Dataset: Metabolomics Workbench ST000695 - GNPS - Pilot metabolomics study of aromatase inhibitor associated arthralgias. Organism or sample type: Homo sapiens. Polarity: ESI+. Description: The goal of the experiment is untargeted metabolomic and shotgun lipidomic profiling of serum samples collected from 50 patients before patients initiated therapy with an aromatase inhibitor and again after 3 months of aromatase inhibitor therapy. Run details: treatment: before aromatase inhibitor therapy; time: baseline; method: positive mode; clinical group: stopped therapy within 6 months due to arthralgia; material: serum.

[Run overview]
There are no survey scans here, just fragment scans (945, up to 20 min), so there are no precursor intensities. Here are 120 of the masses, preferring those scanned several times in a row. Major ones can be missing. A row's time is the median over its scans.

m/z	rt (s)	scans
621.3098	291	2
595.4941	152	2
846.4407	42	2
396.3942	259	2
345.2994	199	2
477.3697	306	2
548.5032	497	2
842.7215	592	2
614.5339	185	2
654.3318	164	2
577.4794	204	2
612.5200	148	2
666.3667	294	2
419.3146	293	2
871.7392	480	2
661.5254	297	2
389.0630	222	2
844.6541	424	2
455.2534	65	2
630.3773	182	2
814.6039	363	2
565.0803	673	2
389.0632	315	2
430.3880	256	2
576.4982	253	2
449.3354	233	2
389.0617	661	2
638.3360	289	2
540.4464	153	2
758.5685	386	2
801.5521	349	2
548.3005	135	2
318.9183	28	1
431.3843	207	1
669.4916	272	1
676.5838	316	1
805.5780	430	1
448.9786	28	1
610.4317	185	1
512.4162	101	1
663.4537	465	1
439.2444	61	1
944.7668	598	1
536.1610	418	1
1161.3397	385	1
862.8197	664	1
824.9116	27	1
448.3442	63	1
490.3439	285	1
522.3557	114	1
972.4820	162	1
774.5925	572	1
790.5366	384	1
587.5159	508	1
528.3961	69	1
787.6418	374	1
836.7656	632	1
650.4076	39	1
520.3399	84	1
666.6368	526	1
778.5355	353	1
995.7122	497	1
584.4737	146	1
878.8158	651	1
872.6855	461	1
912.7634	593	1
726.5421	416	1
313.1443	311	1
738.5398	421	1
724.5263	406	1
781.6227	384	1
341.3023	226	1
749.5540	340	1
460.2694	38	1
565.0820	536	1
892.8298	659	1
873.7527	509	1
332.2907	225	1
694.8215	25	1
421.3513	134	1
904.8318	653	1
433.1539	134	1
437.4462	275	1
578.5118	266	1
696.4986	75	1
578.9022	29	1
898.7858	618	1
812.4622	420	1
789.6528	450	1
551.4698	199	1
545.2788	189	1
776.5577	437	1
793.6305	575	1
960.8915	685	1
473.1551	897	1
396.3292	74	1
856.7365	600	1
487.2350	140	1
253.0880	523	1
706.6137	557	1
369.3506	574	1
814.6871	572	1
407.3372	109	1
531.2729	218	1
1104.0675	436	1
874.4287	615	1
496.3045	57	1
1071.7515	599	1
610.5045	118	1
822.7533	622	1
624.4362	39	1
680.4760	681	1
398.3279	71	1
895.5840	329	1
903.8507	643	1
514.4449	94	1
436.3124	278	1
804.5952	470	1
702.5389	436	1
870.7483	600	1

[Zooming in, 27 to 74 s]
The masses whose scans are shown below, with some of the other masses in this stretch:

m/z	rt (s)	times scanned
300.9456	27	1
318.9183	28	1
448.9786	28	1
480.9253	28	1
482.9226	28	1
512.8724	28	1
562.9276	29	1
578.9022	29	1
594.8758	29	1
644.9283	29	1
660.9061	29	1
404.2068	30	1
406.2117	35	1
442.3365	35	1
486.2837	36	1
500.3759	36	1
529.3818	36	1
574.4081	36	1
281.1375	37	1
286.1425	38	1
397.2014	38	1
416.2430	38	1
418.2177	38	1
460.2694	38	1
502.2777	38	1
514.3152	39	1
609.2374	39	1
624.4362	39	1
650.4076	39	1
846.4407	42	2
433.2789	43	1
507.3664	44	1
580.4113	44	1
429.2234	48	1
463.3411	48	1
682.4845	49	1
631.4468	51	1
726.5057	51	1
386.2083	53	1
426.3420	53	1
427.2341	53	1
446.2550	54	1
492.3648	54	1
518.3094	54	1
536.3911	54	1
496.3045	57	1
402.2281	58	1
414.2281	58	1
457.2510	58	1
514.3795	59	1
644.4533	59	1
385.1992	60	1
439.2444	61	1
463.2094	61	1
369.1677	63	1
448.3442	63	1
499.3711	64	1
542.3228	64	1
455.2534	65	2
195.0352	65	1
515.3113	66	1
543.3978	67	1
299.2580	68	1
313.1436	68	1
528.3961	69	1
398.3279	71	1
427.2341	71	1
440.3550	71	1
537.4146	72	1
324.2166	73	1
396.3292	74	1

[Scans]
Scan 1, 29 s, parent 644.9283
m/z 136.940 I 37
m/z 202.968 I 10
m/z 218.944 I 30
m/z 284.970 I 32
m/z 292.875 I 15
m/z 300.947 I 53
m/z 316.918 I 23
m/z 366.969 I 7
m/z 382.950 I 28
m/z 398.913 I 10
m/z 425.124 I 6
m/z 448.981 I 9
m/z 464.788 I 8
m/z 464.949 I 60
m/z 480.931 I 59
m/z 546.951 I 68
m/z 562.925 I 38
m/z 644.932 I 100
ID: Reads as inorganic or metal-containing ion.

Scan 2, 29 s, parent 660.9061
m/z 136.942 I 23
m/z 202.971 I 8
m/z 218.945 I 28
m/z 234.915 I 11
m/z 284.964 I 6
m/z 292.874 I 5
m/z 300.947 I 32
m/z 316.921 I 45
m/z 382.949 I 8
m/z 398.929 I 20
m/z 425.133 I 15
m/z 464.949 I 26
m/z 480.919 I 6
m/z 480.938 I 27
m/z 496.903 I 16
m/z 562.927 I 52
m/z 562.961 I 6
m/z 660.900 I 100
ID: Reads as inorganic or metal-containing ion.

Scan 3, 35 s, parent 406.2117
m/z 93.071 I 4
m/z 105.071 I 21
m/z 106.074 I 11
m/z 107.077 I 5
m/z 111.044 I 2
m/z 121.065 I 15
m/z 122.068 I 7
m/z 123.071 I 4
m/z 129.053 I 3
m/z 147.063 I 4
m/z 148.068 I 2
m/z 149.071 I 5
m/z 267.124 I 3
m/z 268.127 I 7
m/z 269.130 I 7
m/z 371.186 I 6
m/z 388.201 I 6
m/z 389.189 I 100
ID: Ranked ion formulas (unconfirmed): C21H29FN3O4+ 0.28. Small ions: 105.071 C8H9+.

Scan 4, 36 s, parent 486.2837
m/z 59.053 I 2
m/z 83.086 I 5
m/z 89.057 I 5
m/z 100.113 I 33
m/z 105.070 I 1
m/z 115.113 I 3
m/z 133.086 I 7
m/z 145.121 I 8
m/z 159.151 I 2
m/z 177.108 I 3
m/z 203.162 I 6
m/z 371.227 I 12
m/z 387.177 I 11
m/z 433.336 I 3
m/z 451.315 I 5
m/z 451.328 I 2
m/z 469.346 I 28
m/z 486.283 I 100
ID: Small ions: 100.113 C6H14N+, 83.086 C6H11+.

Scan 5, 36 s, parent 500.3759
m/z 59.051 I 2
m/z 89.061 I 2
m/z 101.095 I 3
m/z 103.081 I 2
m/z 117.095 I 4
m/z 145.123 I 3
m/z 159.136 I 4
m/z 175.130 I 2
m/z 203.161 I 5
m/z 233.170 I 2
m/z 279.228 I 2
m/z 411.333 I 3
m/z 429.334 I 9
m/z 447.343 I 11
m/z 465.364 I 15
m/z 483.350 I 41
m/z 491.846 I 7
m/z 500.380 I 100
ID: Ion formula probably C24H54NO9+. A better scan would help confirm this.
Peak formulas, by exact mass: m/z 500.380 C24H54NO9+ precursor; m/z 483.350 C24H51O9+; m/z 145.123 C8H17O2+; m/z 101.095 C6H13O+; m/z 89.061 C4H9O2+

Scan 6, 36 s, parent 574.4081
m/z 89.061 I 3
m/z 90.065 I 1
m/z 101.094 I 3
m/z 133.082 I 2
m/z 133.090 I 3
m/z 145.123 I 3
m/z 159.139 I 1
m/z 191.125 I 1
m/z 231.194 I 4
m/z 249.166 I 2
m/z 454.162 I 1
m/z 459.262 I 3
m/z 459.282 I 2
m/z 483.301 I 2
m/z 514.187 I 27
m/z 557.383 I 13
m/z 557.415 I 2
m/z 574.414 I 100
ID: Precursor loses NH3 to 557.383. Small ions: 159.139 C9H19O2+.

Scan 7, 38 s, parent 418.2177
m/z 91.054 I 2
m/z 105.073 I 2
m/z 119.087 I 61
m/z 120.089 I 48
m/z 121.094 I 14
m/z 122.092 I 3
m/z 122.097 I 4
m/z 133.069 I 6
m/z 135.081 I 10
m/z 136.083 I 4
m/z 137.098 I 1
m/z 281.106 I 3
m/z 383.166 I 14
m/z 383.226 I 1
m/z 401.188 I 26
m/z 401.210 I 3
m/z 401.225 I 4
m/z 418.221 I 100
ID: Ranked ion formulas (unconfirmed): C22H32N3O3S+ 0.12. Small ions: 119.087 C9H11+.

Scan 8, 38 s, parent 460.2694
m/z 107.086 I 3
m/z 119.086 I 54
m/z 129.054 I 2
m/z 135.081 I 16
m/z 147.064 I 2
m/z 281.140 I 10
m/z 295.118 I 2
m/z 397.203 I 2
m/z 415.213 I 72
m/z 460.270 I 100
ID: Ion formula probably C26H38NO6+.
Peak formulas, by exact mass: m/z 460.270 C26H38NO6+ precursor; m/z 415.213 C24H31O6+; m/z 281.140 C15H21O5+; m/z 135.081 C9H11O+; m/z 119.086 C9H11+

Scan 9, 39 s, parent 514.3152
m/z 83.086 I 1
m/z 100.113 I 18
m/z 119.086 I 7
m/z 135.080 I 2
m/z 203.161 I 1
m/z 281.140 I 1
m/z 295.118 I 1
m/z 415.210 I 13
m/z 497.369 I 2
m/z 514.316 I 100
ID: Ranked ion formulas (unconfirmed): C30H44NO6+ 0.57. Under C30H44NO6+: fragments: 415.210 C24H31O6+, 281.140 C15H21O5+, 135.080 C9H11O+, 119.086 C9H11+, 100.113 C6H14N+, 83.086 C6H11+.

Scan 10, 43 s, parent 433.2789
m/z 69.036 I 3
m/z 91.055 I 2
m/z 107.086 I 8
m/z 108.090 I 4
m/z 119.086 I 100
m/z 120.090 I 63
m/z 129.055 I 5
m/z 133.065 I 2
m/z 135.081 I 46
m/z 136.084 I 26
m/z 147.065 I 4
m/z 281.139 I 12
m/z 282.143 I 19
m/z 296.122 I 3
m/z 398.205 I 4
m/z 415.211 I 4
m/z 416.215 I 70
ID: Small ions: 119.086 C9H11+, 107.086 C8H11+.

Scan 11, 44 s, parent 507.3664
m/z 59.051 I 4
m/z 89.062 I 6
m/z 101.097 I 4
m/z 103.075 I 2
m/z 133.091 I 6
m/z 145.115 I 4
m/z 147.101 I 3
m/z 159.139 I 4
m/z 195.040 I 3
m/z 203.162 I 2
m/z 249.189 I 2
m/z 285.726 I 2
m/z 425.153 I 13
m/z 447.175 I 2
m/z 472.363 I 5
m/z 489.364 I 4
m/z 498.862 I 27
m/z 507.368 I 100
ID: Small ions: 159.139 C9H19O2+, 101.097 C6H13O+.

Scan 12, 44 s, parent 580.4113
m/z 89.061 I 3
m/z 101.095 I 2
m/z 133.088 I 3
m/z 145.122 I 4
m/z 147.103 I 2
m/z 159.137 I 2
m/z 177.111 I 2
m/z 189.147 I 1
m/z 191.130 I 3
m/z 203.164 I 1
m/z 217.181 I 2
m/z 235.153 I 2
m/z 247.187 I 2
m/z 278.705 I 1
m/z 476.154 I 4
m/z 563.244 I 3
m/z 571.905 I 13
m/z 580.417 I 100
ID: Small ions: 147.103 C7H15O3+, 89.061 C4H9O2+. Often a marker: 89.061 (polyethylene glycol unit); isomers are possible.

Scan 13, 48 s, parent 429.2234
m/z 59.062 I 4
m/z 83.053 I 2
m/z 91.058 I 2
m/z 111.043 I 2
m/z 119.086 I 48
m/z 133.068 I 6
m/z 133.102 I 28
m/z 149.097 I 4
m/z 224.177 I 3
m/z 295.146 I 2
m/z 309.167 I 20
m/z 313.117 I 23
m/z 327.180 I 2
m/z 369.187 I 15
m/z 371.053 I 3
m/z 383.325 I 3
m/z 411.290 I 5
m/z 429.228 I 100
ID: Ion formula probably C25H33O6+. A better scan would help confirm this.
Peak formulas, by exact mass: m/z 429.228 C25H33O6+ precursor; m/z 327.180 C17H27O6+; m/z 149.097 C10H13O+; m/z 133.102 C10H13+; m/z 119.086 C9H11+
Candidates for C25H32O6 [M+H]+, with the chance of each: Cc1ccc(C2OC3COC(c4ccc(C(C)C)cc4)OC3C(C(O)CO)O2)cc1C (0.07); Cc1ccc(C2OCC3OC(c4ccc(C(C)C)cc4)OC(C(O)CO)C3O2)cc1C (0.04); something else (0.89)

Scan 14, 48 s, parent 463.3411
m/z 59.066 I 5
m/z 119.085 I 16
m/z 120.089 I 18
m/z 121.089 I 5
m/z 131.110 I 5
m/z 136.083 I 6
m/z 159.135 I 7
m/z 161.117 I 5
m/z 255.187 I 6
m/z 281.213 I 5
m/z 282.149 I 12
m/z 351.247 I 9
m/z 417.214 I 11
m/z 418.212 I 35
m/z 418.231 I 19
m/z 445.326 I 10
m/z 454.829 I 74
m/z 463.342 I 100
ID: Ion formula probably C28H47O5+.

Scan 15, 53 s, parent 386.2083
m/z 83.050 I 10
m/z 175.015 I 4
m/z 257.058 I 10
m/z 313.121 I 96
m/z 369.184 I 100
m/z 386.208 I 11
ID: Ion formula probably C19H33NO5P+.
Peak formulas, by exact mass: m/z 386.208 C19H33NO5P+ precursor; m/z 369.184 C19H30O5P+; m/z 313.121 C15H22O5P+; m/z 257.058 C11H14O5P+; m/z 175.015 C6H8O4P+; m/z 83.050 C5H7O+

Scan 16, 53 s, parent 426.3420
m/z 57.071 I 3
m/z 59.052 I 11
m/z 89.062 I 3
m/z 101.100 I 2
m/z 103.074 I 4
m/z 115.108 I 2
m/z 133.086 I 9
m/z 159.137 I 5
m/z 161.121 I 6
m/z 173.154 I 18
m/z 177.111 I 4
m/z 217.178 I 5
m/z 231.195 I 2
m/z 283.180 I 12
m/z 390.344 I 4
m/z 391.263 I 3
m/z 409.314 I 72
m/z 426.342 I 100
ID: Ion C21H48NO7+, likely [M+NH4]+ of C21H44O7; structure open. Class: Organooxygen compounds. A better scan would help confirm this.
Peak formulas, by exact mass: m/z 426.342 C21H48NO7+ precursor; m/z 409.314 C21H45O7+; m/z 173.154 C10H21O2+; m/z 133.086 C6H13O3+
Candidates for C21H44O7 [M+NH4]+, with the chance of each: CCCCCCCCCOCCOCCOCCOCCOCCOCCO (0.36); something else (0.64)

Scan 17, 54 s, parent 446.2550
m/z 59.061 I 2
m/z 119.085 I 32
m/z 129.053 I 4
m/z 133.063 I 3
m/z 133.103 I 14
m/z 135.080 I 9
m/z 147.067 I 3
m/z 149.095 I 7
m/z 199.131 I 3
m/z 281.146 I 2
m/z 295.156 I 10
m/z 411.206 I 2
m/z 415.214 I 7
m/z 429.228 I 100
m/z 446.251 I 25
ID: Precursor loses NH3 to 429.228. Small ions: 119.085 C9H11+.

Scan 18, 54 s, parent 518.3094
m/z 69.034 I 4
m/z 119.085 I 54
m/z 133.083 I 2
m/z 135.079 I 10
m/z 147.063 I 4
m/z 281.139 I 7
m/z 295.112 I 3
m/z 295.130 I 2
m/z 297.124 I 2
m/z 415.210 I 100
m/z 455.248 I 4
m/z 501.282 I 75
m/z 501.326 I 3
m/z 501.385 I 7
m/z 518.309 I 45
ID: Precursor loses NH3 to 501.282. Small ions: 119.085 C9H11+.

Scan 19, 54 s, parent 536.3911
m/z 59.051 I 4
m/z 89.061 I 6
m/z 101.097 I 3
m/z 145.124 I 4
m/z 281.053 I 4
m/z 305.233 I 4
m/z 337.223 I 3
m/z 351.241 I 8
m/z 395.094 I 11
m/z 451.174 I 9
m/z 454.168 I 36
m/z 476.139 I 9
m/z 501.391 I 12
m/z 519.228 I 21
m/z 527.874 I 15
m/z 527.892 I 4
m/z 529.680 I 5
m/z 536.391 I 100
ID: Small ions: 145.124 C8H17O2+, 101.097 C6H13O+, 89.061 C4H9O2+. Often a marker: 89.061 (polyethylene glycol unit); isomers are possible.

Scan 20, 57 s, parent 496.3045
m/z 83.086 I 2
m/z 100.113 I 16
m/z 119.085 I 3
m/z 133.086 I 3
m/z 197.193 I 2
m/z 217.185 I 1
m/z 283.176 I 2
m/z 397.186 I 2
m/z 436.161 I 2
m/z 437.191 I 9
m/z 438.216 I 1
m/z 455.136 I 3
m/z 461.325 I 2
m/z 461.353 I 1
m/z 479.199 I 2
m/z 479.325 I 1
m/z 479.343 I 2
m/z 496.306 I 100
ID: Small ions: 100.113 C6H14N+, 83.086 C6H11+.

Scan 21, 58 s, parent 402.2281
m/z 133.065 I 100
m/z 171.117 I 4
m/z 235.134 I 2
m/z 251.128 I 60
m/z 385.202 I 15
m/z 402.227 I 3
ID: Ion formula probably C23H32NO5+.
Peak formulas, by exact mass: m/z 402.227 C23H32NO5+ precursor; m/z 385.202 C23H29O5+; m/z 251.128 C14H19O4+; m/z 171.117 C13H15+; m/z 133.065 C9H9O+

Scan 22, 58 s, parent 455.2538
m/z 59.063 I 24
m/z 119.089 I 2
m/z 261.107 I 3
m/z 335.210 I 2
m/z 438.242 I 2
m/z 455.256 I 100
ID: Composition C26H35N2O5+; not identified further. This ion alone may not settle the call.

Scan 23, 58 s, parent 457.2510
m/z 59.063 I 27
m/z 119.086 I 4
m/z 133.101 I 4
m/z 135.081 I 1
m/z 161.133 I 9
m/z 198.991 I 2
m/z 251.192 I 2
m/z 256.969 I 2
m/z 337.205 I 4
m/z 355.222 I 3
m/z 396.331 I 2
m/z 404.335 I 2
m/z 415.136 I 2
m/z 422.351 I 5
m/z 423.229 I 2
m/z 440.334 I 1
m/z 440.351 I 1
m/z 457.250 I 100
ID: Small ions: 161.133 C12H17+, 133.101 C10H13+, 119.086 C9H11+.

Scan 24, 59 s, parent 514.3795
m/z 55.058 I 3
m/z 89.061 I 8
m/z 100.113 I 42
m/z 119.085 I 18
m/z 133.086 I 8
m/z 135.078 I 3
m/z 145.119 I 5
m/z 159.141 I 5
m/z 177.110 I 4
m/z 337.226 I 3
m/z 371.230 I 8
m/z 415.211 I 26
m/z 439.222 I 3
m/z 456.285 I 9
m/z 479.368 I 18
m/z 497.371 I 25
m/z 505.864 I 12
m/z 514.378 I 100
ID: Small ions: 119.085 C9H11+, 100.113 C6H14N+, 89.061 C4H9O2+. Often a marker: 89.061 (polyethylene glycol unit); isomers are possible.

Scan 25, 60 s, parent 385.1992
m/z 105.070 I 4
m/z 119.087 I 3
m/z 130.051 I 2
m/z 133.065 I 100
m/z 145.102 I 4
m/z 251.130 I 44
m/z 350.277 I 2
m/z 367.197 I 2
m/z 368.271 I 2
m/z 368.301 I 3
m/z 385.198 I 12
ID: Ion C23H29O5+, likely [M+H]+ of C23H28O5; structure open.
Peak formulas, by exact mass: m/z 385.198 C23H29O5+ precursor; m/z 251.130 C14H19O4+; m/z 133.065 C9H9O+

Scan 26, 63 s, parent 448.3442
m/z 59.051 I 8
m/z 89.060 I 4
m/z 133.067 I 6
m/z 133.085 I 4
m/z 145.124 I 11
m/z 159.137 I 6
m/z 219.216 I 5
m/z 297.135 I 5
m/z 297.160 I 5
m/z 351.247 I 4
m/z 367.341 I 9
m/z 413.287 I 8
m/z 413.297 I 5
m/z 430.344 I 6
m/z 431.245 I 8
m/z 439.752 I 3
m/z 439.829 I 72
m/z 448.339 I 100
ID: Small ions: 145.124 C8H17O2+, 89.060 C4H9O2+.

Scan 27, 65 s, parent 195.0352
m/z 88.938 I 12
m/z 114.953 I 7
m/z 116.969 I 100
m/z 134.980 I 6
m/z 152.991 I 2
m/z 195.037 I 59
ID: Reads as inorganic or metal-containing ion.

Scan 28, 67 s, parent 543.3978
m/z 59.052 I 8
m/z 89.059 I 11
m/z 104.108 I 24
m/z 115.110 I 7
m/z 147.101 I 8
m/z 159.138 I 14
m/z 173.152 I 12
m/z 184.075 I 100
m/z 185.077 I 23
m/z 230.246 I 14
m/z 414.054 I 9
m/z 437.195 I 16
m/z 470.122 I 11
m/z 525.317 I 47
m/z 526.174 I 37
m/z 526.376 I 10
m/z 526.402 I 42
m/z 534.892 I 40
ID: Small ions: 104.108 C5H14NO+, 89.059 C4H9O2+. Often a marker: 104.108 (choline); isomers are possible.

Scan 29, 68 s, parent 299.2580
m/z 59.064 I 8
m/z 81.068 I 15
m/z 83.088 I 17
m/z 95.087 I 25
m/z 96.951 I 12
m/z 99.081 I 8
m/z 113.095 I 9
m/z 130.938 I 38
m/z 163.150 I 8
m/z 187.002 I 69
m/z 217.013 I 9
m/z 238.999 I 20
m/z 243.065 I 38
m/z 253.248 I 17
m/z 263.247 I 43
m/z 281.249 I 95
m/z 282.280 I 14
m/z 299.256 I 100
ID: Composition C18H35O3+; not identified further. A better scan would help confirm this.

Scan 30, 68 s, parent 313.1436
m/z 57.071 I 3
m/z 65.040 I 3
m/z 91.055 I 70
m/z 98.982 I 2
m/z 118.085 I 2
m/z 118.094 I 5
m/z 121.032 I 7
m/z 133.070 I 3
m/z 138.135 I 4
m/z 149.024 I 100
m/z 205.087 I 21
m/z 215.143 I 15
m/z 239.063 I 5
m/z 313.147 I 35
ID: Likely Benzyl butyl phthalate, CCCCOC(=O)c1ccccc1C(=O)OCc1ccccc1 or a close isomer (C19H20O4, [M+H]+). Class: Benzene and substituted derivatives.
Peak formulas, by exact mass: m/z 313.147 C19H21O4+ precursor; m/z 215.143 C15H19O+; m/z 205.087 C12H13O3+; m/z 149.024 C8H5O3+; m/z 91.055 C7H7+
Candidates for C19H20O4 [M+H]+, with the chance of each: Benzyl butyl phthalate, CCCCOC(=O)c1ccccc1C(=O)OCc1ccccc1 (0.47); something else (0.53)

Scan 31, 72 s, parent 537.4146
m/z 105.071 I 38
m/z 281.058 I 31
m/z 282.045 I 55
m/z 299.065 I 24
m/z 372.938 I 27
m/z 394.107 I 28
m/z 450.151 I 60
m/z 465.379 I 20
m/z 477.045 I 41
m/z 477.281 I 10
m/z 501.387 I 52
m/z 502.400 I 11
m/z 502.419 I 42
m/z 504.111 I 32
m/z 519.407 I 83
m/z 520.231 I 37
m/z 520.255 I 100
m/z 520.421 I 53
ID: Precursor loses H2O to 519.407. Small ions: 105.071 C8H9+.

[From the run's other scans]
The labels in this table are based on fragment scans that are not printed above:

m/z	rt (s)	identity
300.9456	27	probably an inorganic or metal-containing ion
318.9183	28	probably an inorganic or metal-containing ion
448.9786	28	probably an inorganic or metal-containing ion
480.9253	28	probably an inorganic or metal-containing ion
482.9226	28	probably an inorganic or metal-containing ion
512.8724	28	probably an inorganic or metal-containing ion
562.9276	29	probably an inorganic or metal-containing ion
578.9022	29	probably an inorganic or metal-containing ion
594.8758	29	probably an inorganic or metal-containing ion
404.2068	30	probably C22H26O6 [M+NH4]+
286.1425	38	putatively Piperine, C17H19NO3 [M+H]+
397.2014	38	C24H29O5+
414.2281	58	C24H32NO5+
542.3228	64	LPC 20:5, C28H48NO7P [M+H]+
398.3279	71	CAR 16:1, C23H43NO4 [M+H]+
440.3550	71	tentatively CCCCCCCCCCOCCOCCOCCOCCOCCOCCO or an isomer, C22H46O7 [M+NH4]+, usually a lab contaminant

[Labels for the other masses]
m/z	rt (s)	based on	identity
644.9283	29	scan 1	probably an inorganic or metal-containing ion
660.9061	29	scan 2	probably an inorganic or metal-containing ion
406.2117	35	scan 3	unknown
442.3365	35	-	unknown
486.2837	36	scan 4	unknown
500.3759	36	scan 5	tentatively C24H54NO9+
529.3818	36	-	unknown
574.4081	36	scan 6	unknown
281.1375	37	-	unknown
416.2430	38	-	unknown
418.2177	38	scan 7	unknown
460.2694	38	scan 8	tentatively C26H38NO6+
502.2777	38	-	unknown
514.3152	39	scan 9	unknown
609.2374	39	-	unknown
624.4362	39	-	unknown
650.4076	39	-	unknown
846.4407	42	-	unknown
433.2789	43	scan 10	unknown
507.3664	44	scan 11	unknown
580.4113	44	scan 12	unknown
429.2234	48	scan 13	tentatively C25H33O6+
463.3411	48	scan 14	tentatively C28H47O5+
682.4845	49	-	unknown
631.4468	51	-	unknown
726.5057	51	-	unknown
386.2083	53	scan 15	tentatively C19H33NO5P+
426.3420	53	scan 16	probably C21H44O7 [M+NH4]+
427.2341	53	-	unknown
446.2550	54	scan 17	unknown
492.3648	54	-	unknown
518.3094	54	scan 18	unknown
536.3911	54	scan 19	unknown
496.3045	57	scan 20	unknown
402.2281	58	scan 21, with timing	probably [M+NH4]+ of the molecule that gives 385.1992 (C23H28O5)
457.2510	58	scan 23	unknown
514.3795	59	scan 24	unknown
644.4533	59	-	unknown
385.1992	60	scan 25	probably C23H28O5 [M+H]+
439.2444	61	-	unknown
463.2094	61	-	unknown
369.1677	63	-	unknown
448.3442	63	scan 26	unknown
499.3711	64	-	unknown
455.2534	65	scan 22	probably C26H35N2O5+
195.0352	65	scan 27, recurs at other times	probably an inorganic or metal-containing ion (perhaps background, or a peak's tail)
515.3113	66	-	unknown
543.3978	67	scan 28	unknown
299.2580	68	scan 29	probably C18H35O3+
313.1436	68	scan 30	likely Benzyl butyl phthalate or an isomer, C19H20O4 [M+H]+, usually a lab contaminant
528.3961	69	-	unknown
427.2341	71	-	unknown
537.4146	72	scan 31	unknown
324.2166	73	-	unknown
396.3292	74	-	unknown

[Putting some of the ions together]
- At 60 s, 2 masses probably come from one molecule, C23H28O5: 385.1992 [M+H]+ and 402.2281 [M+NH4]+.